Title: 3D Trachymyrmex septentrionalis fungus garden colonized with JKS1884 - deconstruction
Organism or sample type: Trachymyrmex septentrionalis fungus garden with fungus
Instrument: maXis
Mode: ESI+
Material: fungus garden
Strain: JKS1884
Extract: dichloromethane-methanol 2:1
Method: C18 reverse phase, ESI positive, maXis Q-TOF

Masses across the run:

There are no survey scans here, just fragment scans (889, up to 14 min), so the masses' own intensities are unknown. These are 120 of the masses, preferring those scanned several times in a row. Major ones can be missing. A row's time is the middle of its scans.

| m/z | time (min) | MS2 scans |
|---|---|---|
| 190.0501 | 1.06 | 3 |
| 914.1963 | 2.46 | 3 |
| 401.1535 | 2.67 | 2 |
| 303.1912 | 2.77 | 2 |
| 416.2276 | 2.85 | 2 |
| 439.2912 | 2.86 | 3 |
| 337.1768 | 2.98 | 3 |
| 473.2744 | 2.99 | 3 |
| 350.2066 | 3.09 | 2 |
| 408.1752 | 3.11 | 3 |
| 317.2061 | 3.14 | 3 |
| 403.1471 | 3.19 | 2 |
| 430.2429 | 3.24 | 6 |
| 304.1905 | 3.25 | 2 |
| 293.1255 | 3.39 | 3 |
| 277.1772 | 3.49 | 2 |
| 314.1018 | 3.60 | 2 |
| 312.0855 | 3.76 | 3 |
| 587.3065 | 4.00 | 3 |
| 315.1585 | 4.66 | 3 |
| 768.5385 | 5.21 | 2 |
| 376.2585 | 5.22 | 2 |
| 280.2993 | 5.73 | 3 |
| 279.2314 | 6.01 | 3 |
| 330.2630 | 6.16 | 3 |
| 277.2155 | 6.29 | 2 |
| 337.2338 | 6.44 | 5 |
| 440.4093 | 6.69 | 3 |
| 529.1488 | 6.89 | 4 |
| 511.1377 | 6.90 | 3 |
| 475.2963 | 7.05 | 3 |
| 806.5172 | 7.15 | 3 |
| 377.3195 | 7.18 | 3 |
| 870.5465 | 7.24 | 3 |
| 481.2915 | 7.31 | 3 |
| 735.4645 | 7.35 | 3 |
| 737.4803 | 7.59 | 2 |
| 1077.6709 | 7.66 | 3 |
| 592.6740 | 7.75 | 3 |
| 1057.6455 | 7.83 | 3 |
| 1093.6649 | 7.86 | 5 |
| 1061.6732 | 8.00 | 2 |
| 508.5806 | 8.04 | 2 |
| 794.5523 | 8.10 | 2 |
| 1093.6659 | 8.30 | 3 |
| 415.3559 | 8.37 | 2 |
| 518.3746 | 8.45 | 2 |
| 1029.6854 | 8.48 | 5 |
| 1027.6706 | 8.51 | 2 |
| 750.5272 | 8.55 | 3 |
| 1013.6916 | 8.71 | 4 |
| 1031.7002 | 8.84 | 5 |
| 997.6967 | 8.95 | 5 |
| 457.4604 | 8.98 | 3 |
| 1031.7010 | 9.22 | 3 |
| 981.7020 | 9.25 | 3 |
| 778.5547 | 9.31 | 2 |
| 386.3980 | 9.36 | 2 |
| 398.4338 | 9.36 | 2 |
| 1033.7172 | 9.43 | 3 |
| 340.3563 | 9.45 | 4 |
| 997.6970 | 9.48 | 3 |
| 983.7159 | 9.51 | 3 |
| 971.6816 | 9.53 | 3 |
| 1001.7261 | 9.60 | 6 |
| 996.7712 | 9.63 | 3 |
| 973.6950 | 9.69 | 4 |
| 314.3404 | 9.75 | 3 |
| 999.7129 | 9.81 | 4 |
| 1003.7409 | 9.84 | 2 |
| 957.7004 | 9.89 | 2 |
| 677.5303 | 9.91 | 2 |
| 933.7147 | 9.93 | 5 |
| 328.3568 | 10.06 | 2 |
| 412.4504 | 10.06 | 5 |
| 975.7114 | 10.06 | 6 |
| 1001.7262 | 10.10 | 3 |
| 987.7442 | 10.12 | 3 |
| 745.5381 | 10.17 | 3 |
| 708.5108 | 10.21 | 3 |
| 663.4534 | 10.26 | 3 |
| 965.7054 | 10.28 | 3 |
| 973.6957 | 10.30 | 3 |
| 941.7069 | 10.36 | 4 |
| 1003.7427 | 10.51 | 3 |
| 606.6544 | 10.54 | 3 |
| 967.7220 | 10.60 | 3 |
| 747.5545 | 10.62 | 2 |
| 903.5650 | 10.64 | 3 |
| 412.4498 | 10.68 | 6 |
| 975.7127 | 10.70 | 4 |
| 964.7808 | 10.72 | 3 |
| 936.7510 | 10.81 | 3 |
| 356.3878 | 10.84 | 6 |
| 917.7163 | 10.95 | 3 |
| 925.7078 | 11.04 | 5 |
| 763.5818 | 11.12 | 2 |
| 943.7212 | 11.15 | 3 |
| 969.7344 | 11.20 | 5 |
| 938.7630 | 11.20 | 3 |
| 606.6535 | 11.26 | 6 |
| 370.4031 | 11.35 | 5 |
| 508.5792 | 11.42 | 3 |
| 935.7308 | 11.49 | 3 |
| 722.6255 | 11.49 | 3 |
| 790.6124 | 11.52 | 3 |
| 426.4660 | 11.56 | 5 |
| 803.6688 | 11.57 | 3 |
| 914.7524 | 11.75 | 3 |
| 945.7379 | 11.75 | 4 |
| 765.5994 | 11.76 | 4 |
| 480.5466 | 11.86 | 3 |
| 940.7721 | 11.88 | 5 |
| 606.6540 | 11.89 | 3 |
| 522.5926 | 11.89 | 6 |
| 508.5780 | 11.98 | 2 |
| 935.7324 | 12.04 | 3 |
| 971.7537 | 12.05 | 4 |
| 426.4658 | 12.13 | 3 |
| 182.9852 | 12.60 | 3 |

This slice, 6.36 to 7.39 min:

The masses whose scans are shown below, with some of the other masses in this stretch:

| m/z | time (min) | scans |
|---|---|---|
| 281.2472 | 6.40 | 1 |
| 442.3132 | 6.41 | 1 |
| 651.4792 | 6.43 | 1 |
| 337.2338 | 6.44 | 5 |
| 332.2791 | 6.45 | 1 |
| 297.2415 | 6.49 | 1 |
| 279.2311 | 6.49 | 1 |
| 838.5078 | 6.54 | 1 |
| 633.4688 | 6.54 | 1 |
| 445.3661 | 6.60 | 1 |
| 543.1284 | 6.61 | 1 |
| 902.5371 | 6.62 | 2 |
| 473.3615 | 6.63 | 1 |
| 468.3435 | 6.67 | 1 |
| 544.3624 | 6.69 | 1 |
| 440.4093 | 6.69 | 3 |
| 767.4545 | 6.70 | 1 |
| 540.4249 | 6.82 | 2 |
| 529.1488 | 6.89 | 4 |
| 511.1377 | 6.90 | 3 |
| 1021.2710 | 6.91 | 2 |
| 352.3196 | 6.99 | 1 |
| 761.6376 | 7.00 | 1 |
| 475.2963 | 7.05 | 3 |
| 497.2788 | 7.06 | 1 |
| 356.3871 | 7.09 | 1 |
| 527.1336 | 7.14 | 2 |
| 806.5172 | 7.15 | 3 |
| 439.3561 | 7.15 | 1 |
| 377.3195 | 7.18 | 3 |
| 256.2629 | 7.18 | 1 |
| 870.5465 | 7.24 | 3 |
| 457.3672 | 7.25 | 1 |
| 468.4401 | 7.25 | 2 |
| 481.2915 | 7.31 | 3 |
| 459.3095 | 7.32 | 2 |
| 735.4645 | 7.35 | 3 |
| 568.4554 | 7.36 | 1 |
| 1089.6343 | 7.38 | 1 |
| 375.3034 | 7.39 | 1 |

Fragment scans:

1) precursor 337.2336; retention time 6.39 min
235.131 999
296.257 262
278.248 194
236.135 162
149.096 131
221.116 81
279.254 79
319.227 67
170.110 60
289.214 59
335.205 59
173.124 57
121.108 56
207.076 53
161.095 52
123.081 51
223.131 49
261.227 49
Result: Tentative composition C18H34NaO4+.
Chance of each structure for C18H34O4 [M+Na]+:
Dibutyl sebacate, CCCCOC(=O)CCCCCCCCC(=O)OCCCC (0.22)
something else (0.78)
Annotated peaks:
123.081 = C8H11O+
149.096 = C10H13O+
161.095 = C9H14NaO+
221.116 = C11H18NaO3+
223.131 = C11H20NaO3+
235.131 = C12H20NaO3+
289.214 = C17H30NaO2+
319.227 = C18H32NaO3+

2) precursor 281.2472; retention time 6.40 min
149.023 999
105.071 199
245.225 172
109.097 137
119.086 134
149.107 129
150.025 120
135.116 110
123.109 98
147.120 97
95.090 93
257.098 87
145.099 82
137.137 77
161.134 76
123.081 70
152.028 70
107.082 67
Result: Tentative composition C18H33O2+. Much of the strong signal is not assigned to this ion.

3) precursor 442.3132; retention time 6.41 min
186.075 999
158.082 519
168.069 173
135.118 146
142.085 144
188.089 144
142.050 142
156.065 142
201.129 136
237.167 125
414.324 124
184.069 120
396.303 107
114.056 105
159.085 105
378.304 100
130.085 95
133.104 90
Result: Tentative composition C24H44NO6+. This scan alone may not settle the call.

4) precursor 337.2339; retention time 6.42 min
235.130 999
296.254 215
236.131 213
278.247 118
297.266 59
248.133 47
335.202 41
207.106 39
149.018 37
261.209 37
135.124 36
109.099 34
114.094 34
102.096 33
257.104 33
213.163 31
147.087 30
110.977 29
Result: Tentative composition C18H34NaO4+.
Chance of each structure for C18H34O4 [M+Na]+:
Dibutyl sebacate, CCCCOC(=O)CCCCCCCCC(=O)OCCCC (0.25)
something else (0.75)
Annotated peaks:
235.130 = C12H20NaO3+

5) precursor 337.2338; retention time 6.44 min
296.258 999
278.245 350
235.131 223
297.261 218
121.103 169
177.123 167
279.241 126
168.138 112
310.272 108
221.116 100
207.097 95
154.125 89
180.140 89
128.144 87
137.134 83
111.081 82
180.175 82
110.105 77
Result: Low-mass fragments fit 128.144 C8H18N+, 111.081 C7H11O+.

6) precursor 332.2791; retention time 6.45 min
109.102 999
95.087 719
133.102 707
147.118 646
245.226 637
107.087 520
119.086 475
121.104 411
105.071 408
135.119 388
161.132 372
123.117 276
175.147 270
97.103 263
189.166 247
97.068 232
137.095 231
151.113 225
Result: Tentative composition C18H38NO4+.

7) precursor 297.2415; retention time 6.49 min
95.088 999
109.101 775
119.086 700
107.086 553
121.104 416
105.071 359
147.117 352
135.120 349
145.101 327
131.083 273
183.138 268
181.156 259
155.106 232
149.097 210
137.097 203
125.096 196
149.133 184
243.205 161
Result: The ion is C18H33O3+.
Annotated peaks:
105.071 = C8H9+
107.086 = C8H11+
109.101 = C8H13+
119.086 = C9H11+
125.096 = C8H13O+
137.097 = C9H13O+
145.101 = C11H13+
147.117 = C11H15+
149.097 = C10H13O+
149.133 = C11H17+
155.106 = C9H15O2+
183.138 = C11H19O2+

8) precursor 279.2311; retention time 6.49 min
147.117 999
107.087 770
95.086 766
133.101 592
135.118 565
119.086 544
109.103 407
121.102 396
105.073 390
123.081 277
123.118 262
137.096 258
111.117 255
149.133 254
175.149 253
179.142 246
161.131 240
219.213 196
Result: The ion is C18H31O2+.
Annotated peaks:
95.086 = C7H11+
111.117 = C8H15+
119.086 = C9H11+
121.102 = C9H13+
123.081 = C8H11O+
123.118 = C9H15+
133.101 = C10H13+
135.118 = C10H15+
137.096 = C9H13O+
147.117 = C11H15+
149.133 = C11H17+
175.149 = C13H19+

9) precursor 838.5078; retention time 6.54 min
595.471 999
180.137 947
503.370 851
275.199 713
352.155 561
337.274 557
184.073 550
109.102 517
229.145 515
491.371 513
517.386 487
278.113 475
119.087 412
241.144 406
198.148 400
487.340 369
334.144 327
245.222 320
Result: Low-mass fragments fit 109.102 C8H13+.

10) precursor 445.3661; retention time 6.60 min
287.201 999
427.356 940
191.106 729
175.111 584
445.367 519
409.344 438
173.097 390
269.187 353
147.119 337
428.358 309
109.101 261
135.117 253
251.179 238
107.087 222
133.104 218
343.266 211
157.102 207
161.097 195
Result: Ion C29H49O3+, likely [M+H]+ of C29H48O3; structure open. Class: Steroids and steroid derivatives.
Annotated peaks:
107.087 = C8H11+
109.101 = C8H13+
135.117 = C10H15+
157.102 = C12H13+
173.097 = C12H13O+
175.111 = C12H15O+
191.106 = C12H15O2+
287.201 = C19H27O2+
343.266 = C23H35O2+
427.356 = C29H47O2+
445.367 = C29H49O3+ (precursor)

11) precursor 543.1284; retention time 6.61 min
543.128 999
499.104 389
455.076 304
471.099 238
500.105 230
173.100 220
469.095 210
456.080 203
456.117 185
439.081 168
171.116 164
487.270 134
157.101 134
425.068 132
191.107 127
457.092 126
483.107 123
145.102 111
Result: Tentative composition C30H23O10+.

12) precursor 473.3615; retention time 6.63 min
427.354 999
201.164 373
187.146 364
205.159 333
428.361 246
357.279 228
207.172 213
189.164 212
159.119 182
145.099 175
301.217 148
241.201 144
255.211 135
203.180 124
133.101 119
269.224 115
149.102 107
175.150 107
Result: The ion is C30H49O4+.

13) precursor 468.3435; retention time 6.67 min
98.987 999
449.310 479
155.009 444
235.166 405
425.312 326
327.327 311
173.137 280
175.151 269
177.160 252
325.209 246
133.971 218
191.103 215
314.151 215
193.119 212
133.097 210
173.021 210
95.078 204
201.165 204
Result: Tentative composition C23H51NO6P+.

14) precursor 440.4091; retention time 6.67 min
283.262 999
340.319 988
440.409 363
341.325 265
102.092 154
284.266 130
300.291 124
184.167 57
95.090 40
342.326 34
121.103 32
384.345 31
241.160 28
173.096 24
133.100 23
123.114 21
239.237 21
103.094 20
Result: The ion is C27H54NO3+. This scan alone may not settle the call.

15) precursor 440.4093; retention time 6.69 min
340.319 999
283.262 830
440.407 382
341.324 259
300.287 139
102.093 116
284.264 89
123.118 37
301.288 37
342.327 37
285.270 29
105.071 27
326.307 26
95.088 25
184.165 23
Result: Tentative composition C27H54NO3+. This scan alone may not settle the call.

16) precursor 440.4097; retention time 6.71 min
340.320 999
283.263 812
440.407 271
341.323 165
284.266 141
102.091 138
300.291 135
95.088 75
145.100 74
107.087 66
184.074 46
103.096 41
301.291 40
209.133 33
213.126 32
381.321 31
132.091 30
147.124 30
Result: Ion C27H54NO3+, likely [M+H]+ of C27H53NO3; structure open. This scan alone may not settle the call.
Chance of each structure for C27H53NO3 [M+H]+:
CCCCCCCCCCCCCCCC(=O)OCCN1C(C)(C)CC(O)CC1(C)C (in silico) (0.18)
something else (0.82)
Annotated peaks:
102.091 = C5H12NO+
283.263 = C18H35O2+
300.291 = C18H38NO2+
340.320 = C21H42NO2+
440.407 = C27H54NO3+ (precursor)

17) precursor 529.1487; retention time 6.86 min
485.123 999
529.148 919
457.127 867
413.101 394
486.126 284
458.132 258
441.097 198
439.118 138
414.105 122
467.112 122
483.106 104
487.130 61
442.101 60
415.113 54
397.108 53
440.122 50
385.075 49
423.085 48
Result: Ranked ion formulas (unconfirmed): C22H29N2O11S+ 0.13.

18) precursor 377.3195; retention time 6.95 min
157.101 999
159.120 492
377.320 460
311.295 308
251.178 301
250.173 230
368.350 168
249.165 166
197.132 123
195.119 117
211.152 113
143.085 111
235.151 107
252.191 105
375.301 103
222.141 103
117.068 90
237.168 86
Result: Tentative composition C28H41+. This scan alone may not settle the call.

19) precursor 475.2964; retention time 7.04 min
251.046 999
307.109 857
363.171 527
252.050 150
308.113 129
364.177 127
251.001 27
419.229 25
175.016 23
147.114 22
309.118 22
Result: Ion C28H44O4P+, likely [M+H]+ of C28H43O4P; structure open.
Annotated peaks:
251.046 = C12H12O4P+
307.109 = C16H20O4P+
363.171 = C20H28O4P+

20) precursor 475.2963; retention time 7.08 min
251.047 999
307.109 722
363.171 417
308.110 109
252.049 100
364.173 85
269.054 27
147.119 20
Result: Ion C28H44O4P+, likely [M+H]+ of C28H43O4P; structure open. Class: Organic phosphoric acids and derivatives.
Annotated peaks:
251.047 = C12H12O4P+
307.109 = C16H20O4P+
363.171 = C20H28O4P+

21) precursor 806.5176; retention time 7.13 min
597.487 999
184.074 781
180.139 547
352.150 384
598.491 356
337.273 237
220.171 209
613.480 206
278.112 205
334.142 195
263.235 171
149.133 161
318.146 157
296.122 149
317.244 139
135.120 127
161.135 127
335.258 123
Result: Low-mass fragments fit 149.133 C11H17+.

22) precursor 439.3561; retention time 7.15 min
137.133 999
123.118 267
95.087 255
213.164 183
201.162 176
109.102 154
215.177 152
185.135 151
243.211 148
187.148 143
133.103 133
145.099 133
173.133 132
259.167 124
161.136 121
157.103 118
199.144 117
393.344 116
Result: The ion is C30H47O2+. Class: Prenol lipids.
Chance of each structure for C30H48O3 [M+H-H2O]+:
Betulinic Acid, C=C(C)C1CCC2(C(=O)O)CCC3(C)C(CCC4C5(C)CCC(O)C(C)(C)C5CCC43C)C12 (0.10)
something else (0.90)
Annotated peaks:
95.087 = C7H11+
123.118 = C9H15+
137.133 = C10H17+
173.133 = C13H17+
187.148 = C14H19+
213.164 = C16H21+
243.211 = C18H27+

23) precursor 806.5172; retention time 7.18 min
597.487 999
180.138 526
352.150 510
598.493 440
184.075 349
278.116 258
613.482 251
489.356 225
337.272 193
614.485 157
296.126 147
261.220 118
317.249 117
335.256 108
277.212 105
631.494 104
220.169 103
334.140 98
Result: No confident match or formula.

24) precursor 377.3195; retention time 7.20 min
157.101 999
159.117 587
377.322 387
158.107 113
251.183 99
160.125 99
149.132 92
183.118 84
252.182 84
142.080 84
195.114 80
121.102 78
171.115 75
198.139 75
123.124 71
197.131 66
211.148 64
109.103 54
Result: Tentative composition C28H41+. Another ion of the same compound would help confirm this.
Annotated peaks:
149.132 = C11H17+
157.101 = C12H13+
159.117 = C12H15+
183.118 = C14H15+
211.148 = C16H19+
377.322 = C28H41+ (precursor)

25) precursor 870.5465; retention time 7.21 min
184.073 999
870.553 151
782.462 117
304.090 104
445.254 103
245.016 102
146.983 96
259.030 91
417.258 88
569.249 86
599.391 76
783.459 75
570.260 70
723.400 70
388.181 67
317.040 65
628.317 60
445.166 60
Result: Tentative composition C46H81NO12P+.
Annotated peaks:
184.073 = C5H15NO4P+
445.166 = C27H25O6+
445.254 = C33H33O+
569.249 = C28H42O10P+
599.391 = C29H60O10P+
782.462 = C41H69NO11P+
870.553 = C46H81NO12P+ (precursor)

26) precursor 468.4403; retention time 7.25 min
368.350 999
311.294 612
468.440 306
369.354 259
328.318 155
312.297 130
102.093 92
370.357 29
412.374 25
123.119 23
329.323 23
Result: Tentative composition C29H58NO3+. The call may need more than this one scan.

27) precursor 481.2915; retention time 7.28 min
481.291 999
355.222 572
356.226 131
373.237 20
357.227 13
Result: Tentative composition C28H42NaO5+. This scan alone may not settle the call.

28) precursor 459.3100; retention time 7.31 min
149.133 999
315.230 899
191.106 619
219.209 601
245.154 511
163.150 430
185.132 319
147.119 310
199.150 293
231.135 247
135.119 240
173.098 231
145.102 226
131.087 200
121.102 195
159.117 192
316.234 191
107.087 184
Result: Tentative composition C28H43O5+. Another ion of the same compound would help confirm this.

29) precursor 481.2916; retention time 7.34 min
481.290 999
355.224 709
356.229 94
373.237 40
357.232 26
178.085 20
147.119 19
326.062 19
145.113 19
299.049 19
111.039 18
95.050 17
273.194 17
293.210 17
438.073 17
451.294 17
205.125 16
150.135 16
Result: Ion C28H42NaO5+, likely [M+Na]+ of C28H42O5; structure open. This scan alone may not settle the call.
Chance of each structure for C28H42O5 [M+Na]+:
Chaxine B, CC(C)C(C)C=CC(C)C1CCC2C(=CC(=O)OC3(C)CCC(O)CC3=O)C(=O)CCC21C (0.29)
CC(C)C(C)C=CC(C)C1CCC2C(=CC(=O)OC3CCC(C)(O)C(=O)C3)C(=O)CCC21C (0.04)
something else (0.67)
Annotated peaks:
355.224 = C21H32NaO3+
481.290 = C28H42NaO5+ (precursor)

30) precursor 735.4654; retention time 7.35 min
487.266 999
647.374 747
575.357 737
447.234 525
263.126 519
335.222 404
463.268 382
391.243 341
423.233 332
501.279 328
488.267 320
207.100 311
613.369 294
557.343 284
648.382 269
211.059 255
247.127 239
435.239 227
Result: Tentative composition C39H68NaO11+.
Annotated peaks:
207.100 = C10H16NaO3+
211.059 = C8H12NaO5+
263.126 = C13H20NaO4+
335.222 = C20H31O4+
391.243 = C30H31+
435.239 = C24H35O7+
447.234 = C23H36NaO7+
487.266 = C26H40NaO7+
575.357 = C31H52NaO8+
647.374 = C34H56NaO10+
648.382 = C34H57NaO10+•

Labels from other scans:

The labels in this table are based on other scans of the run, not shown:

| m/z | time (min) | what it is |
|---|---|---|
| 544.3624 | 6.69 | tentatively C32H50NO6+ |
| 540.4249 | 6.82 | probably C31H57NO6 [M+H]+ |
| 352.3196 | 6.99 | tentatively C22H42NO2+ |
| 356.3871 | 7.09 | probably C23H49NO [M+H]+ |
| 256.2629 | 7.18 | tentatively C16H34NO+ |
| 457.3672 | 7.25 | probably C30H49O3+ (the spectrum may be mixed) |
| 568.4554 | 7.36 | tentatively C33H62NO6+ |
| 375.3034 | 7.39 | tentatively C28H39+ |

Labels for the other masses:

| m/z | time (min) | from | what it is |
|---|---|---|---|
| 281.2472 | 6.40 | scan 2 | tentatively C18H33O2+ (the spectrum may be mixed) |
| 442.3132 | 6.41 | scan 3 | tentatively C24H44NO6+ |
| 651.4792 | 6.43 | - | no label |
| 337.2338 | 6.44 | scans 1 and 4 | tentatively C18H34NaO4+ |
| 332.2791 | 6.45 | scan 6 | tentatively C18H38NO4+ |
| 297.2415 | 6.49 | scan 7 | C18H33O3+ |
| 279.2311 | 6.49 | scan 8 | C18H31O2+ |
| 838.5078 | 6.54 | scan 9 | no label |
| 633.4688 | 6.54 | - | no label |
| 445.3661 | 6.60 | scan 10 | probably C29H48O3 [M+H]+ |
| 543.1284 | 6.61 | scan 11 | tentatively C30H23O10+ |
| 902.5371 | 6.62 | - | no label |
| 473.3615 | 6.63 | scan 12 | probably C30H49O4+ |
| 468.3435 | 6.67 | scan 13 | tentatively C23H51NO6P+ |
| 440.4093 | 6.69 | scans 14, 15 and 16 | probably C27H53NO3 [M+H]+ |
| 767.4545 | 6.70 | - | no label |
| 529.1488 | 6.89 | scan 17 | no label |
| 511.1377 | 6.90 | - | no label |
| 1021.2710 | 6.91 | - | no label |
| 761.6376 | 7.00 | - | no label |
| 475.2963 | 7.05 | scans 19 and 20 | probably C28H43O4P [M+H]+ |
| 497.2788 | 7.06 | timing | probably [M+Na]+ of the molecule that gives 475.2963 (C28H43O4P) |
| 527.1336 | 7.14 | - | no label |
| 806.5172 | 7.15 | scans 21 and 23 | no label |
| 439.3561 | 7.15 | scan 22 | C30H47O2+ |
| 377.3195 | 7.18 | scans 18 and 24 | tentatively C28H41+ |
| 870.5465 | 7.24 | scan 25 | tentatively C46H81NO12P+ |
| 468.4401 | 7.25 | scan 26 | tentatively C29H58NO3+ |
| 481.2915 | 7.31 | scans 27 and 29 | probably C28H42O5 [M+Na]+ |
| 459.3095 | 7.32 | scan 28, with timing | probably [M+H]+ of the molecule that gives 481.2915 (C28H42O5) |
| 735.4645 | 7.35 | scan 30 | tentatively C39H68NaO11+ |
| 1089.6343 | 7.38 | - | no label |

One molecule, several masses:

- At 7.05 min, 2 masses probably come from one molecule, C28H43O4P: 475.2963 [M+H]+ and 497.2788 [M+Na]+.
- At 7.31 min, 2 masses probably come from one molecule, C28H42O5: 481.2915 [M+Na]+ and 459.3095 [M+H]+.